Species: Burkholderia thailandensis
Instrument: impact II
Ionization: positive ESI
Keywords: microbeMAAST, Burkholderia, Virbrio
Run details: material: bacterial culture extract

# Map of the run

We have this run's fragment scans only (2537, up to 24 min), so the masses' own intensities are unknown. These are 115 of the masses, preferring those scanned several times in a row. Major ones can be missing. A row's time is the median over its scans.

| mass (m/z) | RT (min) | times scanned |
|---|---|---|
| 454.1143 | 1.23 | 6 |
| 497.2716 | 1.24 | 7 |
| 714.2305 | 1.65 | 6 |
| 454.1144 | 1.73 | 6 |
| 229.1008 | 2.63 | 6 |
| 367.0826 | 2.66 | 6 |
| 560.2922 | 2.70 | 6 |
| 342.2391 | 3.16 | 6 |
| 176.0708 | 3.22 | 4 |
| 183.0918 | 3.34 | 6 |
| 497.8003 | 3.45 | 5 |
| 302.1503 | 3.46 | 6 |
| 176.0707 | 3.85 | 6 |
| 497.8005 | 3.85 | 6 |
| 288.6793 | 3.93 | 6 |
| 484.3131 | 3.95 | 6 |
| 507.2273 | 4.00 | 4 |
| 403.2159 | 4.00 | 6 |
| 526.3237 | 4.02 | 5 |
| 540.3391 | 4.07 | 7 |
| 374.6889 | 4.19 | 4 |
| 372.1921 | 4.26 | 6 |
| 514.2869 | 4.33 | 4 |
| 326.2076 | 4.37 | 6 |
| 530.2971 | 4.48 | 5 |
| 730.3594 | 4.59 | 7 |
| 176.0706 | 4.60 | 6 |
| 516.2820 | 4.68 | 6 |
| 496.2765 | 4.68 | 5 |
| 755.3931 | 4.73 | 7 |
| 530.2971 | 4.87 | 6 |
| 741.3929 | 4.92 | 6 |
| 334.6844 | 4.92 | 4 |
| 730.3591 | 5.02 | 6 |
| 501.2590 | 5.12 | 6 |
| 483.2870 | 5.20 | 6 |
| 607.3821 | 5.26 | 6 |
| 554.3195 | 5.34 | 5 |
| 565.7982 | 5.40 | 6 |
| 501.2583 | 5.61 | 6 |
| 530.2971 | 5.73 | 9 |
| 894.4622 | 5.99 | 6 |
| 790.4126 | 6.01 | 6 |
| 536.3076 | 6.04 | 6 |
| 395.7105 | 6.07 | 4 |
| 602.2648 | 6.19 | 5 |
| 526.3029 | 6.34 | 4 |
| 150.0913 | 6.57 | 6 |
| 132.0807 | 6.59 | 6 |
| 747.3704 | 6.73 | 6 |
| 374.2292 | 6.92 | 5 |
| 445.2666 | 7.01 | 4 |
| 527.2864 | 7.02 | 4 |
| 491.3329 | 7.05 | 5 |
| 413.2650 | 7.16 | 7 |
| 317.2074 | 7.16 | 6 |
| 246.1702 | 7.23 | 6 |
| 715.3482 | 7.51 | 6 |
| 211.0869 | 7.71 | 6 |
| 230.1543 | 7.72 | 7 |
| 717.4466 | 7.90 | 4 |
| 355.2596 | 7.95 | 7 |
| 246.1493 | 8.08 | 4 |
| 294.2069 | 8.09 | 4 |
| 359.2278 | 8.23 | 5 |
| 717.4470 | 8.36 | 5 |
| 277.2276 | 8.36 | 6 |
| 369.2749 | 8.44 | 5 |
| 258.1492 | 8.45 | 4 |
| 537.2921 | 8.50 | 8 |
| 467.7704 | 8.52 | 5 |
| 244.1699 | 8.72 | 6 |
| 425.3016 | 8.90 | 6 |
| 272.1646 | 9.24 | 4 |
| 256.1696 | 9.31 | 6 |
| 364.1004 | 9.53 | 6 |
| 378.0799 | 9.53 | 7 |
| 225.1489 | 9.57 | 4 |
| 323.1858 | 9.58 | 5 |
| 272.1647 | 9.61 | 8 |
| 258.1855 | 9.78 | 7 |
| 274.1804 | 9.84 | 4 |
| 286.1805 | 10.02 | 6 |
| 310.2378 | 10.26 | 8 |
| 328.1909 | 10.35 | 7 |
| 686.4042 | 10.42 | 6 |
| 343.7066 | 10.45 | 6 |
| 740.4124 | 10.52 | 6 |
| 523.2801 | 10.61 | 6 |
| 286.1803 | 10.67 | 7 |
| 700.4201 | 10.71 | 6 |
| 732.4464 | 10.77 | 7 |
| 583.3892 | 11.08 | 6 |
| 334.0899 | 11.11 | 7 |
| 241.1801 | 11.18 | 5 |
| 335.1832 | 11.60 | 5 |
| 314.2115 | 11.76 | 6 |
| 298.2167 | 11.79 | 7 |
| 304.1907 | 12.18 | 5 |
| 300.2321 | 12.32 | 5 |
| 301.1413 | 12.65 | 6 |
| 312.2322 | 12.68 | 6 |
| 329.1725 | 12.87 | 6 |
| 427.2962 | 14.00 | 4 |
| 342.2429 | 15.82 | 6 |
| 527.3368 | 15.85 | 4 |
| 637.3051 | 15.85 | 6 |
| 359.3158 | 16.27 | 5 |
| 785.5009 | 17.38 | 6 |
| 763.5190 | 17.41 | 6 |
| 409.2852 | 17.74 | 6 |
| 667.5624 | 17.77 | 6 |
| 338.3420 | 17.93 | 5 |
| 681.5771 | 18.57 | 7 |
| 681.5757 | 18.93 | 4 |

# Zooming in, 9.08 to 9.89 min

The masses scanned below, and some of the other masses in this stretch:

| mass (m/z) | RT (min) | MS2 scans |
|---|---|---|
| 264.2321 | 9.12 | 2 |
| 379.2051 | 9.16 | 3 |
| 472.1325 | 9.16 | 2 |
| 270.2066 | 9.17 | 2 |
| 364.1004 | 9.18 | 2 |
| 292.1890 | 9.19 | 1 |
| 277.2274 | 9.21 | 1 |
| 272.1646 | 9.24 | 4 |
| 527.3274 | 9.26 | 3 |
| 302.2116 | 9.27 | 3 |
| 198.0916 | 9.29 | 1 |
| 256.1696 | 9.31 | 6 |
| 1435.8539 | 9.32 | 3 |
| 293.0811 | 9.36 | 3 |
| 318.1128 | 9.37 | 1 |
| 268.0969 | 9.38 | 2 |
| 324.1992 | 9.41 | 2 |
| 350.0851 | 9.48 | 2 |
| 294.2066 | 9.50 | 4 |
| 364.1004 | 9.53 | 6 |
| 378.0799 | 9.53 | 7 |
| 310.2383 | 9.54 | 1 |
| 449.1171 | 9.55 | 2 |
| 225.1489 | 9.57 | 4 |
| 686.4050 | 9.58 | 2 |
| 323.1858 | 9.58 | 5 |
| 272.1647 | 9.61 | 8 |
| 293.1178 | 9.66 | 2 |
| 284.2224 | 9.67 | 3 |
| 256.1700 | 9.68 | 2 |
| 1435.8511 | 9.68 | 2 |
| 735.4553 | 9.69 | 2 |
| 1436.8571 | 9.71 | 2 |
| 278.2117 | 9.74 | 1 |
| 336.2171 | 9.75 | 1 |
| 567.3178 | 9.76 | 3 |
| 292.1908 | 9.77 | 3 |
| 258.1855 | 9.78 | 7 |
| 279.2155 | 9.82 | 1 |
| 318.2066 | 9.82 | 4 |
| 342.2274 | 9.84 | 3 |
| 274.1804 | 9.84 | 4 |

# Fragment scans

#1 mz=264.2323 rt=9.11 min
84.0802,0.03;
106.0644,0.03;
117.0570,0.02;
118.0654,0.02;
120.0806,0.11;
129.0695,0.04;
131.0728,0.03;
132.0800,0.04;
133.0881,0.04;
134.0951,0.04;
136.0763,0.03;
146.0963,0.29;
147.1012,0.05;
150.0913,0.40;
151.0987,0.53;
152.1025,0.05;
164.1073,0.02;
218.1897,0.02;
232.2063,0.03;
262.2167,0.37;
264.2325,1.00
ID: Ion C17H30NO+, likely [M+H]+ of C17H29NO; structure open. Estimated probability 0.71.
Assigned peaks: 264.2325 precursor; 232.2063 C16H26N+; 218.1897 C15H24N+; 164.1073 C10H14NO+; 151.0987 C9H13NO+•; 150.0913 C9H12NO+; 136.0763 C8H10NO+; 132.0800 C9H10N+; 129.0695 C10H9+; 120.0806 C8H10N+; 118.0654 C8H8N+; 106.0644 C7H8N+; 84.0802 C5H10N+

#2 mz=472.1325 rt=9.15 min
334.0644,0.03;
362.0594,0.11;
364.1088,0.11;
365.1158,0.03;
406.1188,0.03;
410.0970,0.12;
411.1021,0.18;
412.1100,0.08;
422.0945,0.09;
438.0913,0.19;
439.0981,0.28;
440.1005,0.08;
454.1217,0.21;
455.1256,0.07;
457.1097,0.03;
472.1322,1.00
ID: Losses from the precursor: H2O to 454.1217, C2H4O2 to 412.1100. Tentative formulas, best first: C26H22N3O4S+ 0.70. The first would be C26H21N3O4S as [M+H]+. Assuming C26H22N3O4S+: fragments: 454.1217 C26H20N3O3S+, 438.0913 C25H16N3O3S+, 422.0945 C25H16N3O2S+, 412.1100 C24H18N3O2S+, 406.1188 C25H16N3O3+, 364.1088 C23H14N3O2+, 362.0594 C19H12N3O3S+, 334.0644 C18H12N3O2S+. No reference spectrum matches.

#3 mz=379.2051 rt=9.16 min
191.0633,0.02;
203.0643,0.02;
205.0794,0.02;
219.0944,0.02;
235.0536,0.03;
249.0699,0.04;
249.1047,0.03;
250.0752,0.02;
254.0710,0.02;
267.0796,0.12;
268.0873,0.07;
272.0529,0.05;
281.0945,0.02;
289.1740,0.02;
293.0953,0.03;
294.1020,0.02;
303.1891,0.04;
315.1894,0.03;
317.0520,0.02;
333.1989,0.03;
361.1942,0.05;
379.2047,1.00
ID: Ion formula probably C20H31N2O3S+. Estimated probability 0.74.
Assigned peaks: 379.2047 precursor; 361.1942 C20H29N2O2S+; 333.1989 C19H29N2OS+; 315.1894 C19H27N2S+; 303.1891 C18H27N2S+; 293.0953 C14H17N2O3S+; 289.1740 C17H25N2S+; 281.0945 C13H17N2O3S+; 268.0873 C12H16N2O3S+•; 267.0796 C12H15N2O3S+; 254.0710 C11H14N2O3S+•; 249.1047 C13H17N2OS+; 249.0699 C12H13N2O2S+; 235.0536 C11H11N2O2S+; 219.0944 C12H15N2S+; 205.0794 C11H13N2S+; 203.0643 C11H11N2S+; 191.0633 C10H11N2S+

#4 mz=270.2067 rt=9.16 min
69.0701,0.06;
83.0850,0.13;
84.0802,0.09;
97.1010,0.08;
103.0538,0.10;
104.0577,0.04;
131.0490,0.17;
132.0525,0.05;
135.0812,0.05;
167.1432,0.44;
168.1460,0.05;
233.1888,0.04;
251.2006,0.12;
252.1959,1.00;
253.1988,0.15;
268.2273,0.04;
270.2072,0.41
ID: Ion C15H28NO3+, likely [M+H]+ of C15H27NO3; structure open. Estimated probability 0.71.
Assigned peaks: 270.2072 precursor; 252.1959 C15H26NO2+; 167.1432 C11H19O+; 135.0812 C9H11O+; 131.0490 C9H7O+; 103.0538 C8H7+; 97.1010 C7H13+; 84.0802 C5H10N+; 83.0850 C6H11+; 69.0701 C5H9+

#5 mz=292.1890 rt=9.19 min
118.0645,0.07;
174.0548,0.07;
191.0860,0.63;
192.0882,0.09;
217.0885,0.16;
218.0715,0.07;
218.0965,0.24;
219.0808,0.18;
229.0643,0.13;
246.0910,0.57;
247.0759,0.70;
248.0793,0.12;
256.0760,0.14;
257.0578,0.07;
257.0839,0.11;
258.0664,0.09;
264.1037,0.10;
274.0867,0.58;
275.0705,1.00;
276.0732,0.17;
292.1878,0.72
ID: Comes out with scan 4, and together they fit one molecule, C15H27NO3, as [M+H]+ there and [M+Na]+ here. So this ion is probably C15H27NNaO3+.

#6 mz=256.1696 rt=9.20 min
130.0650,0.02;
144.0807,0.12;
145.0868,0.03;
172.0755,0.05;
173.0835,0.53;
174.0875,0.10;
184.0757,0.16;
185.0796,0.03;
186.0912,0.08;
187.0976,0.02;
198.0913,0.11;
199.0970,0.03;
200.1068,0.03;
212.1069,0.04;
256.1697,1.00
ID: Tentative formulas, best first: C17H22NO+ 0.87. The first would be C17H21NO as [M+H]+. Assuming C17H22NO+: peaks explained: 212.1069 C14H14NO+, 200.1068 C13H14NO+, 198.0913 C13H12NO+, 186.0912 C12H12NO+, 184.0757 C12H10NO+, 172.0755 C11H10NO+, 144.0807 C10H10N+, 130.0650 C9H8N+. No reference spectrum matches.

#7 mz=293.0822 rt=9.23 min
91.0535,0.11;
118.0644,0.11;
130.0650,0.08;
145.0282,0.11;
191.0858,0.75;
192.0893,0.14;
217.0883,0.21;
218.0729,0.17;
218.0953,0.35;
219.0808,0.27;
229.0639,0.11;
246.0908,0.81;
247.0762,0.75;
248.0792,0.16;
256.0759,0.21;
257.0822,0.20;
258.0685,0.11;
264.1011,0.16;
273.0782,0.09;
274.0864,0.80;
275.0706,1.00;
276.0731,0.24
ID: Losses from the precursor: H2O to 275.0706, CH2O2 to 247.0762, C2H2O3 to 219.0808. No confident formula. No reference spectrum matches.

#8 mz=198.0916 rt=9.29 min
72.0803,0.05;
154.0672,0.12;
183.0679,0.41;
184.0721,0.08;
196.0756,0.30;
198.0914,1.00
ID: Ion C13H12NO+, likely [M+H]+ of C13H11NO; structure open.

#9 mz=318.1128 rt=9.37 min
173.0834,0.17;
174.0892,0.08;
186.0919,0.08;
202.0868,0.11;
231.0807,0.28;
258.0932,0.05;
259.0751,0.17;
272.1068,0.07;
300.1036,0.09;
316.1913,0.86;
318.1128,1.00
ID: Ion formula probably C20H16NO3+.

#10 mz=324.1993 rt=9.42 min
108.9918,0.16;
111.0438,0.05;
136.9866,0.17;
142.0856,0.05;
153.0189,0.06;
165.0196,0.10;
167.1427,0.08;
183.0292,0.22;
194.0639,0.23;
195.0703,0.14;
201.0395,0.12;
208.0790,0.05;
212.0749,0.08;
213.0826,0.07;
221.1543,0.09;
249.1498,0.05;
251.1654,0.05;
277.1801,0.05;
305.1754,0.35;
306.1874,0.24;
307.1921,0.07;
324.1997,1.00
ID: Ion formula probably C18H30NO2S+. A better scan would help confirm this.

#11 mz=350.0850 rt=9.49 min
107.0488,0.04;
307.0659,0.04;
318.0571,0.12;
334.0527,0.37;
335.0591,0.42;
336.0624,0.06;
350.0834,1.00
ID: Ion C20H16NO3S+, likely [M+H]+ of C20H15NO3S; structure open. Estimated probability 0.72.
Assigned peaks: 350.0834 precursor; 334.0527 C19H12NO3S+; 318.0571 C19H12NO2S+; 107.0488 C7H7O+

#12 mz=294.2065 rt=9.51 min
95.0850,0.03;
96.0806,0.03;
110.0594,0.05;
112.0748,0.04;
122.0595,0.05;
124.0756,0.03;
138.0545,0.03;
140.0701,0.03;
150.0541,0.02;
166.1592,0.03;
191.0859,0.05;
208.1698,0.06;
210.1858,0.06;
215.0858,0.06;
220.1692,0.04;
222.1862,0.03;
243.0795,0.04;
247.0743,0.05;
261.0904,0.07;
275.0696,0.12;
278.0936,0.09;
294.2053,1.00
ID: Small ions: 166.1592 C11H20N+, 124.0756 C7H10NO+, 96.0806 C6H10N+, 95.0850 C7H11+. No confident formula. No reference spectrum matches.

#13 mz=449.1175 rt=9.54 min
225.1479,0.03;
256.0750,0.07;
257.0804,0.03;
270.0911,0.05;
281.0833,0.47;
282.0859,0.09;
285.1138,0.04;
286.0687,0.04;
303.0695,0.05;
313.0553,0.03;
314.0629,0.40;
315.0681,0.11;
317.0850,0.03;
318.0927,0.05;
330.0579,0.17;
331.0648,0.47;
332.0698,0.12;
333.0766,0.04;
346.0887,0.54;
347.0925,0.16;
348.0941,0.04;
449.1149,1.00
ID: Ion formula probably C24H21N2O5S+. Estimated probability 0.70.
Assigned peaks: 449.1149 precursor; 346.0887 C21H16NO2S+; 333.0766 C20H13O5+; 331.0648 C20H13NO2S+•; 330.0579 C20H12NO2S+; 317.0850 C17H17O4S+; 314.0629 C20H12NOS+; 303.0695 C16H15O4S+; 286.0687 C19H12NS+; 270.0911 C19H12NO+; 256.0750 C18H10NO+

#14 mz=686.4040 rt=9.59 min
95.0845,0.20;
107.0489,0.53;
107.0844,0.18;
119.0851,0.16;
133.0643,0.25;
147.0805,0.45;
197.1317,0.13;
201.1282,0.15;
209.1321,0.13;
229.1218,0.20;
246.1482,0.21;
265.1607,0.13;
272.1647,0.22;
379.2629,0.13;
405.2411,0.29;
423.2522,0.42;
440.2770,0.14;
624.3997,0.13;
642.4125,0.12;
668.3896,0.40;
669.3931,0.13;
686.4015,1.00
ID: Losses from the precursor: CO2 to 642.4125. Small ions: 119.0851 C9H11+, 107.0489 C7H7O+. No confident formula. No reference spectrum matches.

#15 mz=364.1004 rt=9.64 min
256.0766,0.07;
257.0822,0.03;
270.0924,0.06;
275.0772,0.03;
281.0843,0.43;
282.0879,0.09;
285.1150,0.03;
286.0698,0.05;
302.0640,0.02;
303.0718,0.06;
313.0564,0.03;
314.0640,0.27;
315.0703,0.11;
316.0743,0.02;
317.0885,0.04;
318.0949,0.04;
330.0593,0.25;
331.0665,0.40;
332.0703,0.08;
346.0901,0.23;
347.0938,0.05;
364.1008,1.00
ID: Ion C21H18NO3S+, likely [M+H]+ of C21H17NO3S; structure open. Estimated probability 0.78.
Assigned peaks: 364.1008 precursor; 346.0901 C21H16NO2S+; 331.0665 C20H13NO2S+•; 330.0593 C20H12NO2S+; 318.0949 C20H16NOS+; 314.0640 C20H12NOS+; 303.0718 C19H13NOS+•; 302.0640 C19H12NOS+; 281.0843 C20H11NO+•; 256.0766 C18H10NO+

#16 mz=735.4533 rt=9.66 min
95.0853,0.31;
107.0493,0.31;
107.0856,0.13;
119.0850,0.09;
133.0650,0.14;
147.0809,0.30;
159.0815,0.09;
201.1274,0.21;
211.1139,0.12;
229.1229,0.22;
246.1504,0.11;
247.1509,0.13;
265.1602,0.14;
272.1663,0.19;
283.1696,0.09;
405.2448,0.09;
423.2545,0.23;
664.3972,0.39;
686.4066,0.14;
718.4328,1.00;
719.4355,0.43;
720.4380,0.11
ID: Small ions: 119.0850 C9H11+, 107.0856 C8H11+, 107.0493 C7H7O+, 95.0853 C7H11+. No confident formula. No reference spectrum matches.

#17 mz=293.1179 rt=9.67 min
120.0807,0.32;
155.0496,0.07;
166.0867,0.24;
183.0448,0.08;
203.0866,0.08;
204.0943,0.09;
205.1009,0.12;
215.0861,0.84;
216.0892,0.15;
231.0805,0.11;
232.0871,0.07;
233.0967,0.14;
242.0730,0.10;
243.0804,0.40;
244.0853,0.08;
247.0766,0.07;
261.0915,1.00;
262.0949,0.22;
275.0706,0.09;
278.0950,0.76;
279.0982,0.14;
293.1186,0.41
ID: Losses from the precursor: CH4O to 261.0915, C2H4O2 to 233.0967. Small ions: 120.0807 C8H10N+. Commonly read as 120.0807 (phenylalanine immonium), though other structures fit. No confident formula. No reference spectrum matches.

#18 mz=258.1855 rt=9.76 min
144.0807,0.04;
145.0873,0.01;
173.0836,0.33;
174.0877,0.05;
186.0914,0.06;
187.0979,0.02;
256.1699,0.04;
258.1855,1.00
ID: [M+H]+ of C17H23NO, probably HMHQ, CCCCCCCc1[nH]c2ccccc2c(=O)c1C. Estimated probability 0.83. Class: Quinolines and derivatives.
Possible structures for C17H23NO [M+H]+ (probability): HMHQ, CCCCCCCc1[nH]c2ccccc2c(=O)c1C 0.83; something else 0.17
Assigned peaks: 258.1855 precursor; 186.0914 C12H12NO+ from *CCc1[nH]c2ccccc2c(=O)c1C; 173.0836 C11H11NO+•; 144.0807 C10H10N+

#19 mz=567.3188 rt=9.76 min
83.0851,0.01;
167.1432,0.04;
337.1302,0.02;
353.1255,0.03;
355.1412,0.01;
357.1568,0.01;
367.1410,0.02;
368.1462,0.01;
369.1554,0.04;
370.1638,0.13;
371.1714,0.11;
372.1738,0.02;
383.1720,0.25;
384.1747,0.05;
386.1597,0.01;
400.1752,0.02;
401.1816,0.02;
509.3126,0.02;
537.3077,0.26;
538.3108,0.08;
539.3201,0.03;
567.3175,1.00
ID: Losses from the precursor: CH2O to 537.3077. Small ions: 167.1432 C11H19O+, 83.0851 C6H11+. No confident formula. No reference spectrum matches.

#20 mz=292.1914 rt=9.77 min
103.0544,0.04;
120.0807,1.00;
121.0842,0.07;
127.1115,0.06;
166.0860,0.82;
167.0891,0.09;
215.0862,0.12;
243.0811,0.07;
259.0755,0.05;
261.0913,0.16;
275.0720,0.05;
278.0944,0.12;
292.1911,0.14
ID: Tentatively Phe-C8:0, CCCCCCCC(=O)NC(Cc1ccccc1)C(=O)O (C17H25NO3, [M+H]+). Estimated probability 0.68. Class: Carboxylic acids and derivatives.
Possible structures for C17H25NO3 [M+H]+ (probability): Phe-C8:0, CCCCCCCC(=O)NC(Cc1ccccc1)C(=O)O 0.68; something else 0.32
Assigned peaks: 292.1911 precursor; 166.0860 C9H12NO2+; 127.1115 C8H15O+; 120.0807 C8H10N+; 103.0544 C8H7+

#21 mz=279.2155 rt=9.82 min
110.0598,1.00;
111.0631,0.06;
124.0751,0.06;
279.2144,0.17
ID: Ion formula probably C17H28NO2+. What was isolated is the M+1 isotope of that ion. Estimated probability 0.81.

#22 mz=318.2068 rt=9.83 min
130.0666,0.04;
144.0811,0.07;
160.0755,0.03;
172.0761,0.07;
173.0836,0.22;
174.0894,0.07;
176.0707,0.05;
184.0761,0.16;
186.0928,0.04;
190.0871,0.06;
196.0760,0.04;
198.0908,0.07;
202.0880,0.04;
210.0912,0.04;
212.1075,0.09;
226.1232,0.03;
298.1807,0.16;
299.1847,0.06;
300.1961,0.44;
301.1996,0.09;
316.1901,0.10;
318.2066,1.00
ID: Losses from the precursor: H2O to 300.1961. Tentative formulas, best first: C19H28NO3+ 0.96. The first would be C19H27NO3 as [M+H]+. Assuming C19H28NO3+: fragments: 300.1961 C19H26NO2+, 190.0871 C11H12NO2+, 176.0707 C10H10NO2+, 172.0761 C11H10NO+, 160.0755 C10H10NO+, 144.0811 C10H10N+. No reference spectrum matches.

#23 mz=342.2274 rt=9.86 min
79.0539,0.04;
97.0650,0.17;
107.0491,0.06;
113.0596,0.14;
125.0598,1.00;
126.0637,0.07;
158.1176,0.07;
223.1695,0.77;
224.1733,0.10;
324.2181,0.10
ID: The ion is C18H32NO5+. Estimated probability 0.95.
Assigned peaks: 324.2181 C18H30NO4+; 223.1695 C14H23O2+; 158.1176 C8H16NO2+; 125.0598 C7H9O2+; 113.0596 C6H9O2+; 107.0491 C7H7O+; 97.0650 C6H9O+; 79.0539 C6H7+

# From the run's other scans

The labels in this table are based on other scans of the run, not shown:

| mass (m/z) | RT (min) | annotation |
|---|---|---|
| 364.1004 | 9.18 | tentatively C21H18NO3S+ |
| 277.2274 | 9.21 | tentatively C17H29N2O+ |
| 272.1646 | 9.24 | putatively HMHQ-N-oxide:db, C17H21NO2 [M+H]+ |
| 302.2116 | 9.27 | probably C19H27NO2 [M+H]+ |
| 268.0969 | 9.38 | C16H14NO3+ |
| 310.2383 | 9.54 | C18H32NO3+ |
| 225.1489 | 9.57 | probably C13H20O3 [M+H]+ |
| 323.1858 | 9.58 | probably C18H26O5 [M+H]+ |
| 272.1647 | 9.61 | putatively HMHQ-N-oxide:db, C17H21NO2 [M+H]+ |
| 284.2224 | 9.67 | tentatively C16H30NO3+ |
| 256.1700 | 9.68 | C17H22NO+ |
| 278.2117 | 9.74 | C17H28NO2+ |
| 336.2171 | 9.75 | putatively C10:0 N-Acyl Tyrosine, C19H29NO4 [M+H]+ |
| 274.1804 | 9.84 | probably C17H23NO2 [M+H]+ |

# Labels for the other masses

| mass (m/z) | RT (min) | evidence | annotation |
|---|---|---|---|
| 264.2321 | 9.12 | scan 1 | probably C17H29NO [M+H]+ |
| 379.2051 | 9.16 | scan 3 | tentatively C20H31N2O3S+ |
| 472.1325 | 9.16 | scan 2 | no label |
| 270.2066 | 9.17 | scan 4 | probably C15H27NO3 [M+H]+ |
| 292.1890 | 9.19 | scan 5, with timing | probably [M+Na]+ of the molecule that gives 270.2066 (C15H27NO3) |
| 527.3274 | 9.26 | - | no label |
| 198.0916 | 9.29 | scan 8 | probably C13H11NO [M+H]+ |
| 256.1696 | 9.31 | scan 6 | no label |
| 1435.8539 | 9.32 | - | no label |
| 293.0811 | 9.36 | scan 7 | no label |
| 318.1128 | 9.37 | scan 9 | tentatively C20H16NO3+ |
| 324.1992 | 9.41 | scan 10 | tentatively C18H30NO2S+ |
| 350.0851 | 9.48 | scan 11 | probably C20H15NO3S [M+H]+ |
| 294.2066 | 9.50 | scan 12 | no label |
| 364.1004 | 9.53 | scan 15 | probably C21H17NO3S [M+H]+ |
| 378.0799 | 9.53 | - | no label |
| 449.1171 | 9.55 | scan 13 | tentatively C24H21N2O5S+ |
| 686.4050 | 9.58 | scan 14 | no label |
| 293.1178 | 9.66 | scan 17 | no label |
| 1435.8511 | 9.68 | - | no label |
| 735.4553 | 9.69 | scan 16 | no label |
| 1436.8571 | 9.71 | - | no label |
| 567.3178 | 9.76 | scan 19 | no label |
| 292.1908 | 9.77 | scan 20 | tentatively Phe-C8:0, C17H25NO3 [M+H]+ |
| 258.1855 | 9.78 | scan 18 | likely HMHQ, C17H23NO [M+H]+ |
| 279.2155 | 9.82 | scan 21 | perhaps an isotope peak of C17H28NO2+ |
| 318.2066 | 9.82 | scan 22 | no label |
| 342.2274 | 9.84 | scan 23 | C18H32NO5+ |

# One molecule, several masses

- At 9.17 min, 2 masses probably come from one molecule, C15H27NO3: 270.2066 [M+H]+ and 292.1890 [M+Na]+.